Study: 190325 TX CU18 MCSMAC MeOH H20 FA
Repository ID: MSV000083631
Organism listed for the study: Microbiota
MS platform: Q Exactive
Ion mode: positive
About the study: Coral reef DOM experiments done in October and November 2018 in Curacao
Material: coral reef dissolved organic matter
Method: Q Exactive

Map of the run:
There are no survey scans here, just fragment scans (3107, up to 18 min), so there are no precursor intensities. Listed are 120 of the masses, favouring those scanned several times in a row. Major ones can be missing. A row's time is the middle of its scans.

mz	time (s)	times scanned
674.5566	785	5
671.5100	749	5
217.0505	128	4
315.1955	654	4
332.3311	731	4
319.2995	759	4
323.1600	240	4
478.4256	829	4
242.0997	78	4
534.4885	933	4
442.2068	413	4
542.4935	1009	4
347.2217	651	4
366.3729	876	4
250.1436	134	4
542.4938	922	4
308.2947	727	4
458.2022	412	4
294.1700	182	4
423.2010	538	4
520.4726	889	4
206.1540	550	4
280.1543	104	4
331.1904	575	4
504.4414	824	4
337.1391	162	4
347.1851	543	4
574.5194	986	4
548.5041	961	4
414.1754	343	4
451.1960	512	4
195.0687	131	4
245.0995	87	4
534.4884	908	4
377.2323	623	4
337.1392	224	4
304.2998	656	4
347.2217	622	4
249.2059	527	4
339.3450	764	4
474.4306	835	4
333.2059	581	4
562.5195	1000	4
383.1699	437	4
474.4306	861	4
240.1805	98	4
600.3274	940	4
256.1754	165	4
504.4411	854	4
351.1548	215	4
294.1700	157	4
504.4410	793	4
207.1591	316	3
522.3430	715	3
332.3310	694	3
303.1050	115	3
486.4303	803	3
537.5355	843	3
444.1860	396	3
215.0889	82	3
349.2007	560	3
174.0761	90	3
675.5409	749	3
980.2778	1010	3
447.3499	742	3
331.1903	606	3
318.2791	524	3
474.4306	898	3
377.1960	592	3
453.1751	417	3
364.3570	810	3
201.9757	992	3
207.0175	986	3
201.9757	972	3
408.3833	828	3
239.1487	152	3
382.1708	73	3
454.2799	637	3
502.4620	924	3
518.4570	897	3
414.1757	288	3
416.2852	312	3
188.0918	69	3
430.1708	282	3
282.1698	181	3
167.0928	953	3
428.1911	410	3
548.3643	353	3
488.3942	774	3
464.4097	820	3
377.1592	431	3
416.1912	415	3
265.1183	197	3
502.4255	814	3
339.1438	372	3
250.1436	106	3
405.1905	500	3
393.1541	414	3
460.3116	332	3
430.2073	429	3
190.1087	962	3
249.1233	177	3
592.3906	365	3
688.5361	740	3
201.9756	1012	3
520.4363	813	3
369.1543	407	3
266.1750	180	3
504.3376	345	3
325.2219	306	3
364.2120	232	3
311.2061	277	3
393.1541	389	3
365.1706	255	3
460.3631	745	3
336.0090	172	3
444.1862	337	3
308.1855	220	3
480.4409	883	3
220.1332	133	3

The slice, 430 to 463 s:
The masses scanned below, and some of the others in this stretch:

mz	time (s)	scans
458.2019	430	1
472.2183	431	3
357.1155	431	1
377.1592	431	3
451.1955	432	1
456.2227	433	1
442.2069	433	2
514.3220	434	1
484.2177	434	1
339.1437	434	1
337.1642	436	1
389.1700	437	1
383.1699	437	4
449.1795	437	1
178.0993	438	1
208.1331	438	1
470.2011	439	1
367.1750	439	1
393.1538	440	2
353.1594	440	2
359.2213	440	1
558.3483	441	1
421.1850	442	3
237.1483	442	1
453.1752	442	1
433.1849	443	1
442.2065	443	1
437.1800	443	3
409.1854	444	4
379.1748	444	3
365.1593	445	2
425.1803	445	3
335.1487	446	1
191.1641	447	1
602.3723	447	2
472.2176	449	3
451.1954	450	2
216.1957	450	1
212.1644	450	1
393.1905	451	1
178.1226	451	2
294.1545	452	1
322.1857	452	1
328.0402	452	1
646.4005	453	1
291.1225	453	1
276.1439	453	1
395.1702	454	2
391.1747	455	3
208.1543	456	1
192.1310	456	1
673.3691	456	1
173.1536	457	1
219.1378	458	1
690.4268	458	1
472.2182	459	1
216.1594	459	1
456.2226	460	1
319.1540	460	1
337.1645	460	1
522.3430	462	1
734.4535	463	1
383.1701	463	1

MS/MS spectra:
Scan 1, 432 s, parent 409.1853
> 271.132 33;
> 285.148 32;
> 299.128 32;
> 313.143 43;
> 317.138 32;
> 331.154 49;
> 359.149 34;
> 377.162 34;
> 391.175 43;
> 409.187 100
Ion C21H29O8+, likely [M+H]+ of C21H28O8; structure open.
Assigned peaks: 409.187: C21H29O8+ (precursor) | 391.175: C21H27O7+ | 317.138: C18H21O5+ | 299.128: C18H19O4+ | 285.148: C18H21O3+

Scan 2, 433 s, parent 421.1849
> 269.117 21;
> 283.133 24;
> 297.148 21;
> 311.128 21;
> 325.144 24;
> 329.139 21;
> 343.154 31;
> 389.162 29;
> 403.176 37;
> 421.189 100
Ion C22H29O8+, likely [M+H]+ of C22H28O8; structure open.
Assigned peaks: 421.189: C22H29O8+ (precursor) | 403.176: C22H27O7+ | 343.154: C20H23O5+ | 329.139: C19H21O5+ | 325.144: C20H21O4+ | 311.128: C19H19O4+ | 297.148: C19H21O3+ | 283.133: C18H19O3+ | 269.117: C17H17O3+

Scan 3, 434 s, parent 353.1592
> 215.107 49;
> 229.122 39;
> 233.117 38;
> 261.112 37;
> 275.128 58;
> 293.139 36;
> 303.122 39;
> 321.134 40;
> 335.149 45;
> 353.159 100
Ion C18H25O7+, likely [M+H]+ of C18H24O7; structure open.
Assigned peaks: 353.159: C18H25O7+ (precursor) | 321.134: C17H21O6+ | 303.122: C17H19O5+ | 293.139: C16H21O5+ | 275.128: C16H19O4+ | 261.112: C15H17O4+ | 233.117: C14H17O3+ | 229.122: C15H17O2+ | 215.107: C14H15O2+

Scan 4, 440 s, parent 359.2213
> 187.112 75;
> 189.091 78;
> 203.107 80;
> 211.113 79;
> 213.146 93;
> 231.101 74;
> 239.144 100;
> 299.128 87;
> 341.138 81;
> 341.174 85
The ion is C22H31O4+.
Assigned peaks: 239.144: C17H19O+ | 211.113: C15H15O+ | 203.107: C13H15O2+ | 189.091: C12H13O2+ | 187.112: C13H15O+

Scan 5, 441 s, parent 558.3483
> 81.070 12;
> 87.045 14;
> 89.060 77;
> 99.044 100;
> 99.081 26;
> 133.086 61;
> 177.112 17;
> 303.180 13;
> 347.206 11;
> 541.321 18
Ion C25H52NO12+, likely [M+NH4]+ of C25H48O12; structure open.
Assigned peaks: 303.180: C15H27O6+ | 177.112: C8H17O4+ | 133.086: C6H13O3+ | 99.081: C6H11O+ | 99.044: C5H7O2+ | 89.060: C4H9O2+ | 87.045: C4H7O2+ | 81.070: C6H9+

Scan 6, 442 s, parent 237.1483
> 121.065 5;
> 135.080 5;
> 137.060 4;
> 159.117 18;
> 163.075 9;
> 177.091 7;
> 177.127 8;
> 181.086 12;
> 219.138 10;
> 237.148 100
Ion C14H21O3+, likely [M+H]+ of C14H20O3; structure open.
Assigned peaks: 237.148: C14H21O3+ (precursor) | 219.138: C14H19O2+ | 181.086: C10H13O3+ | 177.127: C12H17O+ | 177.091: C11H13O2+ | 163.075: C10H11O2+ | 159.117: C12H15+ | 137.060: C8H9O2+ | 135.080: C9H11O+ | 121.065: C8H9O+

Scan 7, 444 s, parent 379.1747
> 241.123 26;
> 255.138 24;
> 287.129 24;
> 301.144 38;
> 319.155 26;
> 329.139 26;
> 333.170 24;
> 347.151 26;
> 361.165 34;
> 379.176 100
The ion is C20H27O7+.
Assigned peaks: 379.176: C20H27O7+ (precursor) | 361.165: C20H25O6+ | 333.170: C19H25O5+ | 329.139: C19H21O5+ | 319.155: C18H23O5+ | 301.144: C18H21O4+ | 287.129: C17H19O4+ | 255.138: C17H19O2+ | 241.123: C16H17O2+

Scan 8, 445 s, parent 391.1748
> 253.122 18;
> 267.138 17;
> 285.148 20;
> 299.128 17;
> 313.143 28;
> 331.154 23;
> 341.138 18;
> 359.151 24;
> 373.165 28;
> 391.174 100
The ion is C21H27O7+.
Assigned peaks: 391.174: C21H27O7+ (precursor) | 373.165: C21H25O6+ | 359.151: C20H23O6+ | 341.138: C20H21O5+ | 331.154: C19H23O5+ | 313.143: C19H21O4+ | 299.128: C18H19O4+ | 285.148: C18H21O3+ | 267.138: C18H19O2+ | 253.122: C17H17O2+

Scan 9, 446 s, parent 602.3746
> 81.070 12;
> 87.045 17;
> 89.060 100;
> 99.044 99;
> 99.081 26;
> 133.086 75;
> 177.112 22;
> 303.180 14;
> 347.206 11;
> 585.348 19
Ion C27H56NO13+, likely [M+NH4]+ of C27H52O13; structure open.
Assigned peaks: 585.348: C27H53O13+ | 303.180: C15H27O6+ | 177.112: C8H17O4+ | 133.086: C6H13O3+ | 99.081: C6H11O+ | 99.044: C5H7O2+ | 89.060: C4H9O2+ | 87.045: C4H7O2+ | 81.070: C6H9+

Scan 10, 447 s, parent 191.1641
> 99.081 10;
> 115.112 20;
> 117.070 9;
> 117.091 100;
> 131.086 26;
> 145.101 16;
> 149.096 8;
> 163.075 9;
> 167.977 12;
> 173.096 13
Ion C10H23O3+, likely [M+H]+ of C10H22O3; structure open.
Assigned peaks: 117.091: C6H13O2+ | 115.112: C7H15O+ | 99.081: C6H11O+

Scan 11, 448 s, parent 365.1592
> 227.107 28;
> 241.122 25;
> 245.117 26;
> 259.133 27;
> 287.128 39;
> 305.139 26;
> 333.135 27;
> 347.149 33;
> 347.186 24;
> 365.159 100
The ion is C19H25O7+.
Assigned peaks: 365.159: C19H25O7+ (precursor) | 347.149: C19H23O6+ | 333.135: C18H21O6+ | 305.139: C17H21O5+ | 287.128: C17H19O4+ | 259.133: C16H19O3+ | 245.117: C15H17O3+ | 241.122: C16H17O2+ | 227.107: C15H15O2+

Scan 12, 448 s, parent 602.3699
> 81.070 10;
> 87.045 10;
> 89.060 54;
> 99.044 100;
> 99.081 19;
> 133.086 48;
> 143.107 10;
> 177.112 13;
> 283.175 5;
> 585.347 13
Fragments with one fitting formula: 143.107 C8H15O2+, 133.086 C6H13O3+, 99.081 C6H11O+, 99.044 C5H7O2+, 89.060 C4H9O2+, 87.045 C4H7O2+, 81.070 C6H9+. Possible markers: 133.086 (polyethylene glycol unit), 89.060 (polyethylene glycol unit). Formula: undetermined. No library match.

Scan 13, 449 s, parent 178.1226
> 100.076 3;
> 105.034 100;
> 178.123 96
The ion is C11H16NO+.
Assigned peaks: 178.123: C11H16NO+ (precursor) | 105.034: C7H5O+

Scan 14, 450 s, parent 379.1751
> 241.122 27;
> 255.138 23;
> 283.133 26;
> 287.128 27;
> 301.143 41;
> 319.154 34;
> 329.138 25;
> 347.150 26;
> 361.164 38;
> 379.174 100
Ion C20H27O7+, likely [M+H]+ of C20H26O7; structure open.
Assigned peaks: 379.174: C20H27O7+ (precursor) | 347.150: C19H23O6+ | 329.138: C19H21O5+ | 319.154: C18H23O5+ | 301.143: C18H21O4+ | 287.128: C17H19O4+ | 255.138: C17H19O2+ | 241.122: C16H17O2+

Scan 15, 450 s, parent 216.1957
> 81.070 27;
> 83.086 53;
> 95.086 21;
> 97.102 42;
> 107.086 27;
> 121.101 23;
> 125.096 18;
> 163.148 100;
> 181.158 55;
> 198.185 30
The ion is C12H26NO2+.
Assigned peaks: 198.185: C12H24NO+ | 181.158: C12H21O+ | 163.148: C12H19+ | 121.101: C9H13+ | 107.086: C8H11+ | 97.102: C7H13+ | 95.086: C7H11+ | 83.086: C6H11+ | 81.070: C6H9+

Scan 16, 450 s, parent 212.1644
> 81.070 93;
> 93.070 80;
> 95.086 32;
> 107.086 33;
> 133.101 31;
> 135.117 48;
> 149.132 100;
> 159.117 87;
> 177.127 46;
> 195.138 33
The ion is C12H22NO2+.
Assigned peaks: 195.138: C12H19O2+ | 177.127: C12H17O+ | 159.117: C12H15+ | 149.132: C11H17+ | 135.117: C10H15+ | 133.101: C10H13+ | 107.086: C8H11+ | 95.086: C7H11+ | 93.070: C7H9+ | 81.070: C6H9+

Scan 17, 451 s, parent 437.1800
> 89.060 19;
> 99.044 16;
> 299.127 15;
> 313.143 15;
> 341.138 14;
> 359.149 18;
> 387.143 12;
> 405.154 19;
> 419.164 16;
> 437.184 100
Ion C22H29O9+, likely [M+H]+ of C22H28O9; structure open.
Assigned peaks: 437.184: C22H29O9+ (precursor) | 359.149: C20H23O6+ | 99.044: C5H7O2+ | 89.060: C4H9O2+

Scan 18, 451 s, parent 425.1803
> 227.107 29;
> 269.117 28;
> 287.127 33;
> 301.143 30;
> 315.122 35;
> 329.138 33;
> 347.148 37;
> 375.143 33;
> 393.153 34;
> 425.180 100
Ion C21H29O9+, likely [M+H]+ of C21H28O9; structure open.

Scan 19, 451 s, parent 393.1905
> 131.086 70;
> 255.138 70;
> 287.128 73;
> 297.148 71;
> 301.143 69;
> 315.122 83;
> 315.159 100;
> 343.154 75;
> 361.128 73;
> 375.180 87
Ion C21H29O7+, likely [M+H]+ of C21H28O7; structure open.
Assigned peaks: 375.180: C21H27O6+ | 343.154: C20H23O5+ | 315.122: C18H19O5+ | 301.143: C18H21O4+ | 297.148: C19H21O3+ | 287.128: C17H19O4+ | 255.138: C17H19O2+ | 131.086: C10H11+

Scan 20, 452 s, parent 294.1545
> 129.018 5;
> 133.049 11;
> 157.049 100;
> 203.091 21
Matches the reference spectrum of Triethyl citrate. Formula C12H20O7, ion [M+NH4]+, structure CCOC(=O)CC(O)(CC(=O)OCC)C(=O)OCC.
Assigned peaks: 203.091: C9H15O5+ | 157.049: C7H9O4+ | 133.049: C5H9O4+ | 129.018: C5H5O4+

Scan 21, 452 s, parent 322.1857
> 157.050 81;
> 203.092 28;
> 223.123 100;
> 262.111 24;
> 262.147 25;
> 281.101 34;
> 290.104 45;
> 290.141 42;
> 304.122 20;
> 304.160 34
Formula: undetermined. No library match.

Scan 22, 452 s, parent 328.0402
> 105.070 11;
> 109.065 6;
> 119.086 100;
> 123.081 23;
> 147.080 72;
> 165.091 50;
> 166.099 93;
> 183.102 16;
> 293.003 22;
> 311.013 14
Mass differences fit NH3 to 311.013, H2O + NH3 to 293.003. Fragments with one fitting formula: 123.081 C8H11O+, 119.086 C9H11+, 109.065 C7H9O+, 105.070 C8H9+. Candidate ion formulas, none certain: C14H15ClNO4S+ 0.17. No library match.

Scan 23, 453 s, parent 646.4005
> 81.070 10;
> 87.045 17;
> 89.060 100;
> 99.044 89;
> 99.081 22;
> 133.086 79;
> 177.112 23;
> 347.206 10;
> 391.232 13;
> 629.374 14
Ion C29H60NO14+, likely [M+NH4]+ of C29H56O14; structure open.
Possible structures for C29H56O14 [M+NH4]+ (probability): 0.21 C#CCOCCOCCOCCOCCOCCOCCOCCOCCOCCOCCOCCOCCOCCO | 0.79 not listed
Assigned peaks: 629.374: C29H57O14+ | 177.112: C8H17O4+ | 133.086: C6H13O3+ | 99.081: C6H11O+ | 99.044: C5H7O2+ | 89.060: C4H9O2+ | 87.045: C4H7O2+ | 81.070: C6H9+

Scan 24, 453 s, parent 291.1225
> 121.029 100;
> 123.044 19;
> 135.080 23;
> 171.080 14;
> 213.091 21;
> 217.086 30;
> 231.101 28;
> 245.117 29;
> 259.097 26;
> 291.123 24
Ion C16H19O5+, likely [M+H]+ of C16H18O5; structure open.
Assigned peaks: 291.123: C16H19O5+ (precursor) | 259.097: C15H15O4+ | 245.117: C15H17O3+ | 231.101: C14H15O3+ | 217.086: C13H13O3+ | 213.091: C14H13O2+ | 171.080: C12H11O+ | 135.080: C9H11O+ | 123.044: C7H7O2+ | 121.029: C7H5O2+

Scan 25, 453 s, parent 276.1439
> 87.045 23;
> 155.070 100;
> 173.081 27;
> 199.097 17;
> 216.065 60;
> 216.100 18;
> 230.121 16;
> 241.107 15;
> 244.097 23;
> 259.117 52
Ion C12H22NO6+, likely [M+NH4]+ of C12H18O6; structure open.
Assigned peaks: 241.107: C12H17O5+ | 199.097: C10H15O4+ | 173.081: C8H13O4+ | 155.070: C8H11O3+ | 87.045: C4H7O2+

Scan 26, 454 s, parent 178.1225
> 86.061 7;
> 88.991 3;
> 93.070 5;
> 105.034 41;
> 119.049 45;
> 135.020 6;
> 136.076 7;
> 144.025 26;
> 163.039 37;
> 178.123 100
Ion C11H16NO+, likely [M+H]+ of C11H15NO; structure open. This scan alone may not settle the call.
Possible structures for C11H15NO [M+H]+ (probability): 0.24 Rebemide, CCN(CC)C(=O)c1ccccc1 | 0.12 N-(2-methylpropyl)benzamide, CC(C)CNC(=O)c1ccccc1 | 0.03 N-Butylbenzamide, CCCCNC(=O)c1ccccc1 | 0.61 not listed
Assigned peaks: 178.123: C11H16NO+ (precursor) | 136.076: C8H10NO+ | 119.049: C8H7O+ | 105.034: C7H5O+ | 93.070: C7H9+ | 86.061: C4H8NO+

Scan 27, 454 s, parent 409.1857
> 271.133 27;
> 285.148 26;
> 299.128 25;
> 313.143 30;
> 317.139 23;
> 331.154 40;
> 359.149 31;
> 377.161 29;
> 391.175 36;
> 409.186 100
Ion C21H29O8+, likely [M+H]+ of C21H28O8; structure open.
Assigned peaks: 409.186: C21H29O8+ (precursor) | 391.175: C21H27O7+ | 377.161: C20H25O7+ | 359.149: C20H23O6+ | 331.154: C19H23O5+ | 317.139: C18H21O5+ | 299.128: C18H19O4+ | 285.148: C18H21O3+ | 271.133: C17H19O3+

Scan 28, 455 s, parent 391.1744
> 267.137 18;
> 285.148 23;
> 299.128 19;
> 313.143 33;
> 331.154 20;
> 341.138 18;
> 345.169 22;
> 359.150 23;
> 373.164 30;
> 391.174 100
Ion C21H27O7+, likely [M+H]+ of C21H26O7; structure open.
Assigned peaks: 391.174: C21H27O7+ (precursor) | 359.150: C20H23O6+ | 331.154: C19H23O5+ | 299.128: C18H19O4+

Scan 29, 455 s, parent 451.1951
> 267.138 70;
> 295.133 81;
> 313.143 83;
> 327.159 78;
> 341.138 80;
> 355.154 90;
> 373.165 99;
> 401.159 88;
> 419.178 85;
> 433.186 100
The ion is C23H31O9+.
Assigned peaks: 433.186: C23H29O8+ | 373.165: C21H25O6+ | 267.138: C18H19O2+

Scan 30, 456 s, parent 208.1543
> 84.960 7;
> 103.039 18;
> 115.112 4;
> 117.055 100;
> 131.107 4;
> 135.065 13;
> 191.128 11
Ion C9H22NO4+, likely [M+NH4]+ of C9H18O4; structure open. Some main peaks are unassigned, so the spectrum may be mixed.

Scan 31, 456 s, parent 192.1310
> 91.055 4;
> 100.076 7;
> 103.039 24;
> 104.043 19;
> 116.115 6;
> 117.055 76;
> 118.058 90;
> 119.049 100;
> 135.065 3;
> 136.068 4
Formula: undetermined. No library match.

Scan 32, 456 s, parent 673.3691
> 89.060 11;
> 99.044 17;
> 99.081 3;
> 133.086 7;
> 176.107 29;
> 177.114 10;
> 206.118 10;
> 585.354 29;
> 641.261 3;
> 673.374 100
Fragments with one fitting formula: 133.086 C6H13O3+, 99.081 C6H11O+, 99.044 C5H7O2+, 89.060 C4H9O2+. Possible markers: 133.086 (polyethylene glycol unit), 89.060 (polyethylene glycol unit). Formula: undetermined. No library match.

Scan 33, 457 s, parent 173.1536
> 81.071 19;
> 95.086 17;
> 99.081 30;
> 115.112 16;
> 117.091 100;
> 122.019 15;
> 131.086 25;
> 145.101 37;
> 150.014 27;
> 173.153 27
Ion C10H21O2+, likely [M+H]+ of C10H20O2; structure open.
Assigned peaks: 173.153: C10H21O2+ (precursor) | 117.091: C6H13O2+ | 115.112: C7H15O+ | 99.081: C6H11O+ | 95.086: C7H11+ | 81.071: C6H9+

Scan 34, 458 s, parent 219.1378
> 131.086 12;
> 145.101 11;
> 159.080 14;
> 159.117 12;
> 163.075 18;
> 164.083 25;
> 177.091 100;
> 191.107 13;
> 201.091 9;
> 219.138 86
The ion is C14H19O2+.
Assigned peaks: 219.138: C14H19O2+ (precursor) | 191.107: C12H15O2+ | 177.091: C11H13O2+ | 164.083: C10H12O2+• | 163.075: C10H11O2+ | 159.117: C12H15+ | 159.080: C11H11O+ | 145.101: C11H13+ | 131.086: C10H11+

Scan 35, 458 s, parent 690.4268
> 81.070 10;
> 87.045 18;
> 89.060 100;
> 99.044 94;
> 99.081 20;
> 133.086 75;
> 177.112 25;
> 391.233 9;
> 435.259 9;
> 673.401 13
Ion C31H64NO15+, likely [M+NH4]+ of C31H60O15; structure open. Likely class: Organooxygen compounds.
Possible structures for C31H60O15 [M+NH4]+ (probability): 0.19 C#CCOCCOCCOCCOCCOCCOCCOCCOCCOCCOCCOCCOCCOCCOCCO | 0.06 C=CC(=O)OCCOCCOCCOCCOCCOCCOCCOCCOCCOCCOCCOCCOCCOCC | 0.75 not listed
Assigned peaks: 673.401: C31H61O15+ | 177.112: C8H17O4+ | 133.086: C6H13O3+ | 99.081: C6H11O+ | 99.044: C5H7O2+ | 89.060: C4H9O2+ | 87.045: C4H7O2+ | 81.070: C6H9+

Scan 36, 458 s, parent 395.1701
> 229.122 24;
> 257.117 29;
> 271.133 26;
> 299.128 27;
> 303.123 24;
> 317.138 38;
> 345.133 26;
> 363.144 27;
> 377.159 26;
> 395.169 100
Ion C20H27O8+, likely [M+H]+ of C20H26O8; structure open.
Assigned peaks: 395.169: C20H27O8+ (precursor) | 363.144: C19H23O7+ | 317.138: C18H21O5+ | 303.123: C17H19O5+ | 299.128: C18H19O4+ | 271.133: C17H19O3+ | 257.117: C16H17O3+ | 229.122: C15H17O2+

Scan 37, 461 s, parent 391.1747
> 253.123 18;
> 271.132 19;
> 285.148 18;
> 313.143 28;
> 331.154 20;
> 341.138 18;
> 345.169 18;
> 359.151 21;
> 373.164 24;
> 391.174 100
Ion C21H27O7+, likely [M+H]+ of C21H26O7; structure open.
Assigned peaks: 391.174: C21H27O7+ (precursor) | 373.164: C21H25O6+ | 359.151: C20H23O6+ | 331.154: C19H23O5+ | 253.123: C17H17O2+

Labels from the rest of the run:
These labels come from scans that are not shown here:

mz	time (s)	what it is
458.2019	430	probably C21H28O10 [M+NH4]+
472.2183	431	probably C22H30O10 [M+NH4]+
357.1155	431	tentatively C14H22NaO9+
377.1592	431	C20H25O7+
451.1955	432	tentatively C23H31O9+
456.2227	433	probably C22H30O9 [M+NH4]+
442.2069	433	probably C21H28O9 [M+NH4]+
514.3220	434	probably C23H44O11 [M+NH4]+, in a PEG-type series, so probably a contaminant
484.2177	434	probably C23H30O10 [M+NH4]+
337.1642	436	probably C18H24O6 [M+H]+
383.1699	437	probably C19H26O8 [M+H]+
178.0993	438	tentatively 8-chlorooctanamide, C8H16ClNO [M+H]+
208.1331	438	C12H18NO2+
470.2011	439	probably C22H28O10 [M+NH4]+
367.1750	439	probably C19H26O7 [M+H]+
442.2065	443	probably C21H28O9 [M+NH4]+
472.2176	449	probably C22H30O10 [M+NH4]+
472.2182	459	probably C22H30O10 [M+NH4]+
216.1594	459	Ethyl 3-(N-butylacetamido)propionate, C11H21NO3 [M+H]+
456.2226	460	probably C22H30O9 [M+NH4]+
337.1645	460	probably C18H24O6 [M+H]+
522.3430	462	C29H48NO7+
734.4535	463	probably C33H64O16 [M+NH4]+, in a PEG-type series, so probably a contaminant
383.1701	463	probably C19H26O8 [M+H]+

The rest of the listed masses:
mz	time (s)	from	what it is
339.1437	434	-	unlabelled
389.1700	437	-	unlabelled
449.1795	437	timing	probably [M+H-H2O]+ of the molecule that gives 484.2177 (C23H30O10)
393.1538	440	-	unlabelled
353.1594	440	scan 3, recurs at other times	probably C18H24O7 [M+H]+ (perhaps background, or a peak's tail)
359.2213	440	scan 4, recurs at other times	C22H31O4+ (perhaps background, or a peak's tail)
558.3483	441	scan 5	probably C25H48O12 [M+NH4]+, in a PEG-type series, so probably a contaminant
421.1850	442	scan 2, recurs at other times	probably C22H28O8 [M+H]+ (perhaps background, or a peak's tail)
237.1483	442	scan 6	probably C14H20O3 [M+H]+
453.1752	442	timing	probably [M+H]+ of the molecule that gives 470.2011 (C22H28O10)
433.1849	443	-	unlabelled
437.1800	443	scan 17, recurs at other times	probably C22H28O9 [M+H]+ (perhaps background, or a peak's tail)
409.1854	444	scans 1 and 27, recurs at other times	probably C21H28O8 [M+H]+ (perhaps background, or a peak's tail)
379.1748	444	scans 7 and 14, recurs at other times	probably C20H26O7 [M+H]+ (perhaps background, or a peak's tail)
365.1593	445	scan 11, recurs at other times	C19H25O7+ (perhaps background, or a peak's tail)
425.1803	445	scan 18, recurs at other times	probably C21H28O9 [M+H]+ (perhaps background, or a peak's tail)
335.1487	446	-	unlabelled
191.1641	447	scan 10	probably C10H22O3 [M+H]+
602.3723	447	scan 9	probably C27H52O13 [M+NH4]+, in a PEG-type series, so probably a contaminant
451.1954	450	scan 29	C23H31O9+
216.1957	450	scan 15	C12H26NO2+
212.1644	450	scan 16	C12H22NO2+
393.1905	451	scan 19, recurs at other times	probably C21H28O7 [M+H]+ (perhaps background, or a peak's tail)
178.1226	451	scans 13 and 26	probably C11H15NO [M+H]+
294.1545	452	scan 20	putatively Triethyl citrate, C12H20O7 [M+NH4]+, usually a lab contaminant
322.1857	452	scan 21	unlabelled
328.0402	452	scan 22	unlabelled
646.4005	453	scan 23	probably C29H56O14 [M+NH4]+, in a PEG-type series, so probably a contaminant
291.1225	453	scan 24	probably C16H18O5 [M+H]+
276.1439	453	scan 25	probably C12H18O6 [M+NH4]+
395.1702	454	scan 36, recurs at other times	probably C20H26O8 [M+H]+ (perhaps background, or a peak's tail)
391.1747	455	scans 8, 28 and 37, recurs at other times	probably C21H26O7 [M+H]+ (perhaps background, or a peak's tail)
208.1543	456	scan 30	probably C9H18O4 [M+NH4]+ (the spectrum may be mixed)
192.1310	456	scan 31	unlabelled
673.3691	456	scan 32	unlabelled
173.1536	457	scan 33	probably C10H20O2 [M+H]+
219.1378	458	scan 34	C14H19O2+
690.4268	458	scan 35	probably C31H60O15 [M+NH4]+, in a PEG-type series, so probably a contaminant
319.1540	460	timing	probably [M+H-H2O]+ of the molecule that gives 337.1645 (C18H24O6)

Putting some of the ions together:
- At 434 s, 2 masses probably come from one molecule, C23H30O10: 484.2177 [M+NH4]+ and 449.1795 [M+H-H2O]+.
- At 439 s, 2 masses probably come from one molecule, C22H28O10: 470.2011 [M+NH4]+ and 453.1752 [M+H]+.
- At 460 s, 2 masses probably come from one molecule, C18H24O6: 337.1645 [M+H]+ and 319.1540 [M+H-H2O]+.